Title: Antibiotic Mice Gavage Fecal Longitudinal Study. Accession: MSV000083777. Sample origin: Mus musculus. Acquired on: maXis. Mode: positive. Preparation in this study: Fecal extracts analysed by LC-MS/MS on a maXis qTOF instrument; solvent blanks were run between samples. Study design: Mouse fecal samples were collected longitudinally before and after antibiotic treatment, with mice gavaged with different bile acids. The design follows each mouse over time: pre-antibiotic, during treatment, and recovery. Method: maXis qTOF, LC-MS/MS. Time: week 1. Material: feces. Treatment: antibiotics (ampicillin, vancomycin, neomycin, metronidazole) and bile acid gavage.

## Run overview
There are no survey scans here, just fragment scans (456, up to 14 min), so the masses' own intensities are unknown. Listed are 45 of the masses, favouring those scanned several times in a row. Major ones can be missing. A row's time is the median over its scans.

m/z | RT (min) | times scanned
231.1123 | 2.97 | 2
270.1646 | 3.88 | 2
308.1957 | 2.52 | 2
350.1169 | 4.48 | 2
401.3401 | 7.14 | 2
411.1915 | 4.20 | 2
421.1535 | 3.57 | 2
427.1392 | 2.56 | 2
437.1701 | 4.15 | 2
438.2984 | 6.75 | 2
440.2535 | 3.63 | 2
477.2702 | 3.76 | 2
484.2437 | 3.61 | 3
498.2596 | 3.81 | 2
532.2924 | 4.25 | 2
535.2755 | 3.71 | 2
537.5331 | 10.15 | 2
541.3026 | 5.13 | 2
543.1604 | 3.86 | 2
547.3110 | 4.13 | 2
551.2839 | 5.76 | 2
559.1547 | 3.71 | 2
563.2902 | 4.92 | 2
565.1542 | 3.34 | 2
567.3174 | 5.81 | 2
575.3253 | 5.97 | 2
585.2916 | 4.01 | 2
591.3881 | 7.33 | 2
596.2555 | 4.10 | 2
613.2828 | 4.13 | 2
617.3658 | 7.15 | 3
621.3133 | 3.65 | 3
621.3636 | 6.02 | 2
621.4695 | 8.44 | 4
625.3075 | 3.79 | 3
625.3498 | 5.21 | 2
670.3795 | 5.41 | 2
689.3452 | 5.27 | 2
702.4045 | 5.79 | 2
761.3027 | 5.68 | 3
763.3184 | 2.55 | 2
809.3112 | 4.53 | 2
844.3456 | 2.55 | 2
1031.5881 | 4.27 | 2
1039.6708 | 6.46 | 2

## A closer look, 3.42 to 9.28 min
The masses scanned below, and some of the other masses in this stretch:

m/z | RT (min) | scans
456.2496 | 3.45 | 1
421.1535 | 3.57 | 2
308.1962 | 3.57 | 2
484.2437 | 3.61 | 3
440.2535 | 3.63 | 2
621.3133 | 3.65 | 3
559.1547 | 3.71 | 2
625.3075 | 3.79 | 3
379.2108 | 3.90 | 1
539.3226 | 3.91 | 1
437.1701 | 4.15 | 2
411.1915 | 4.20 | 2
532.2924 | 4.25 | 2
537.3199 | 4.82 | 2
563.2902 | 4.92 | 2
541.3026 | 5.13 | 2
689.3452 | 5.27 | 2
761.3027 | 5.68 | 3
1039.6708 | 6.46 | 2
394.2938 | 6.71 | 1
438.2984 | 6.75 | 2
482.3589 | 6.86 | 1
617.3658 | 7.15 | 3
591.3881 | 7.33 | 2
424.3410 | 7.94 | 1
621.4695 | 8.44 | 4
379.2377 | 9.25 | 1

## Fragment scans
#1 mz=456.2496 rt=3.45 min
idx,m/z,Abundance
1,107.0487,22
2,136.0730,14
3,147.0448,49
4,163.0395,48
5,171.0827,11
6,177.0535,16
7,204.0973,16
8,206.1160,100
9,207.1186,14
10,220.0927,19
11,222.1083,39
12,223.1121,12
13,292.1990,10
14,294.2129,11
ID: Composition C25H34N3O5+; not identified further.
Annotated peaks: 107.0487 = C7H7O+ | 163.0395 = C9H7O3+ | 177.0535 = C10H9O3+ | 204.0973 = C7H14N3O4+ | 206.1160 = C12H16NO2+ | 220.0927 = C7H14N3O5+ | 222.1083 = C7H16N3O5+

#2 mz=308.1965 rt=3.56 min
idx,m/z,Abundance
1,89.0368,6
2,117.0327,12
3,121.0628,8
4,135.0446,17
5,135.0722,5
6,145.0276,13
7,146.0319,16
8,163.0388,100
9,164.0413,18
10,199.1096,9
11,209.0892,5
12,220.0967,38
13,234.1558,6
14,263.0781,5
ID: C16H26N3O3+; most likely C16H25N3O3 as [M+H]+. No structure assigned.
Annotated peaks: 117.0327 = C8H5O+ (loss of C8H21N3O2) | 135.0446 = C8H7O2+ (loss of C8H19N3O) | 145.0276 = C9H5O2+ | 163.0388 = C9H7O3+ (loss of C7H19N3) | 220.0967 = C12H14NO3+ (loss of C4H12N2)
Possible structures for C16H25N3O3 [M+H]+ (probability): N-caffeoylspermidine, NCCCCNCCCNC(=O)C=Cc1ccc(O)c(O)c1, p=0.33 | NCCCNCCCCNC(=O)C=Cc1ccc(O)c(O)c1 (in silico), p=0.14 | other, p=0.53

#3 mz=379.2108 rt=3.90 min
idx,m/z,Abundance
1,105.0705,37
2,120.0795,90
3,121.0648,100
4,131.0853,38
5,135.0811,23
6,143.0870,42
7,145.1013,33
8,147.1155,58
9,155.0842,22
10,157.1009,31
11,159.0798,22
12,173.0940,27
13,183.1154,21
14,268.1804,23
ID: By mass alone: 157.1009 C12H13+, 145.1013 C11H13+, 135.0811 C9H11O+, 131.0853 C10H11+, 121.0648 C8H9O+, 105.0705 C8H9+.

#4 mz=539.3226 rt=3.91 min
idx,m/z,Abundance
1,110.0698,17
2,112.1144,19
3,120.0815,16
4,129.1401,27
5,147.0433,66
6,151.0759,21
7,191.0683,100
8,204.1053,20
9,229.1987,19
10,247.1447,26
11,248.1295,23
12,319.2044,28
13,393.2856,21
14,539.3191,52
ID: C30H43N4O5+; most likely C30H42N4O5 as [M+H]+. No structure assigned.
Annotated peaks: 120.0815 = C8H10N+ | 147.0433 = C9H7O2+ | 151.0759 = C9H11O2+ | 191.0683 = C9H9N3O2+• | 247.1447 = C14H19N2O2+ | 248.1295 = C17H16N2+• | 319.2044 = C23H27O+ | 393.2856 = C21H37N4O3+ (loss of C9H6O2) | 539.3191 = C30H43N4O5+ precursor
Possible structures for C30H42N4O5 [M+H]+ (probability): COc1ccc(C=CC(=O)N2CCCCNCCCNC(c3ccc(O)cc3)CC(=O)NCCC2)cc1OC (in silico), p=0.13 | other, p=0.87

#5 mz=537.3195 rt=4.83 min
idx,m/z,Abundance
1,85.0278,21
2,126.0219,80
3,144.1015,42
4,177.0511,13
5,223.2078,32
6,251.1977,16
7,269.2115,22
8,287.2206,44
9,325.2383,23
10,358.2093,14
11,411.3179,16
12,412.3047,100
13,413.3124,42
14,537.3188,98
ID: C25H49N2O8S+; most likely C25H48N2O8S as [M+H]+. No structure assigned.
Annotated peaks: 85.0278 = C4H5O2+ | 126.0219 = C2H8NO3S+ | 144.1015 = C7H14NO2+ | 177.0511 = C5H9N2O5+ | 269.2115 = C16H29O3+ | 287.2206 = C16H31O4+ | 325.2383 = C19H33O4+ | 358.2093 = C17H30N2O6+• | 412.3047 = C23H42NO5+ (loss of C2H7NO3S) | 537.3188 = C25H49N2O8S+ precursor
Possible structures for C25H48N2O8S [M+H]+ (probability): C[N+](C)(C)CC(CC(=O)[O-])OC(=O)CCCCCCCCCCCCCCC(=O)NCCS(=O)(=O)O (in silico), p=0.19 | other, p=0.81

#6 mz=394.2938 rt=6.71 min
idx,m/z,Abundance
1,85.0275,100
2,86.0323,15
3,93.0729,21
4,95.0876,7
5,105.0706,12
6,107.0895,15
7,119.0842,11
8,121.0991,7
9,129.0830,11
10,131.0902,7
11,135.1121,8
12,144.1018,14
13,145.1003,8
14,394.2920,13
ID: Composition C23H40NO4+; not identified further.
Annotated peaks: 85.0275 = C4H5O2+ | 105.0706 = C8H9+ | 144.1018 = C7H14NO2+ | 145.1003 = C11H13+ | 394.2920 = C23H40NO4+ precursor

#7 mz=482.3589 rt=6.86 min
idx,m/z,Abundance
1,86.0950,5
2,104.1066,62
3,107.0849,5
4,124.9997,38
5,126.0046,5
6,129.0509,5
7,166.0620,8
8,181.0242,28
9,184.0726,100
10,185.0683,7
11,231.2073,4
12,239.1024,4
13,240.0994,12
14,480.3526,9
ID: C24H52NO6P, [M+H]+: LPC O-16:0 or an isomer (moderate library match).
Annotated peaks: 104.1066 = C5H14NO+ | 124.9997 = C2H6O4P+ | 166.0620 = C5H13NO3P+ | 184.0726 = C5H15NO4P+

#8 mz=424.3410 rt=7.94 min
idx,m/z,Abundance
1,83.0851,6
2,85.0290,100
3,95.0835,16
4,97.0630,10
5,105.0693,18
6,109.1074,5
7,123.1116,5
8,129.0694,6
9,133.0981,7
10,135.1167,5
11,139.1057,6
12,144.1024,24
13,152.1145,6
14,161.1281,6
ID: Composition C25H46NO4+; not identified further.
Annotated peaks: 83.0851 = C6H11+ | 85.0290 = C4H5O2+ | 105.0693 = C8H9+ | 129.0694 = C10H9+ | 135.1167 = C10H15+ | 144.1024 = C7H14NO2+

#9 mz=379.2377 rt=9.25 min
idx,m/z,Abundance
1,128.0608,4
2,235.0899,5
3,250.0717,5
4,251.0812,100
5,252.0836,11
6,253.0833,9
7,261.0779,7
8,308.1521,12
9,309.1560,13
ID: C24H31N2O2+; most likely C24H30N2O2 as [M+H]+. No structure assigned.
Annotated peaks: 251.0812 = C15H11N2O2+ (loss of C9H20) | 308.1521 = C19H20N2O2+•
Possible structures for C24H30N2O2 [M+H]+ (probability): 1,4-bis(pentylamino)anthracene-9,10-dione, CCCCCNc1ccc(NCCCCC)c2c1C(=O)c1ccccc1C2=O, p=0.51 | 1,4-bis(3-methylbutylamino)anthracene-9,10-dione, CC(C)CCNc1ccc(NCCC(C)C)c2c1C(=O)c1ccccc1C2=O, p=0.10 | other, p=0.39

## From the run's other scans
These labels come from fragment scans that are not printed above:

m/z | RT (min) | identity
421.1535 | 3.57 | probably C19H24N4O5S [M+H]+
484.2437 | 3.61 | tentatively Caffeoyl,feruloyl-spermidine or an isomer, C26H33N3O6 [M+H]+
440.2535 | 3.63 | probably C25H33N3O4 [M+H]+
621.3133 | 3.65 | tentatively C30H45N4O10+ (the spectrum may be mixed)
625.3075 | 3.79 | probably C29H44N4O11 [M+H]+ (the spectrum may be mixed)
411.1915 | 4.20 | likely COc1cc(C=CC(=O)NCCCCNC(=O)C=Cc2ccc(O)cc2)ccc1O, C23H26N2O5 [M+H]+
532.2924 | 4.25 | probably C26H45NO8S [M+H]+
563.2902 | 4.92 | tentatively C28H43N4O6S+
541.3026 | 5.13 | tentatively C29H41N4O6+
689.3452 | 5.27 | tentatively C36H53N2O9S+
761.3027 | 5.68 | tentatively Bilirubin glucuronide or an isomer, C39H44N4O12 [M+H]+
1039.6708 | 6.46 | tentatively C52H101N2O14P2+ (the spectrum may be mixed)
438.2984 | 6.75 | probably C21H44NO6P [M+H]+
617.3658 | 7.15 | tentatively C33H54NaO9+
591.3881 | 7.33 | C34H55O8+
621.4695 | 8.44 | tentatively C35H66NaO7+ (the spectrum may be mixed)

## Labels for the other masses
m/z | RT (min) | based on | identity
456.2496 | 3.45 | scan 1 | C25H34N3O5+
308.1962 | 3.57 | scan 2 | probably C16H25N3O3 [M+H]+
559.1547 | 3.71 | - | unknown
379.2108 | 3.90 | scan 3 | unknown
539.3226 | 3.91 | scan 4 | probably C30H42N4O5 [M+H]+
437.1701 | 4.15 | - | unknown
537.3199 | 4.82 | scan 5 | probably C25H48N2O8S [M+H]+
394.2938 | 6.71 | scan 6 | C23H40NO4+
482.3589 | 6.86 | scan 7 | tentatively LPC O-16:0 or an isomer, C24H52NO6P [M+H]+
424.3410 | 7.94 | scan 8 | C25H46NO4+
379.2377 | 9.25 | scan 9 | probably C24H30N2O2 [M+H]+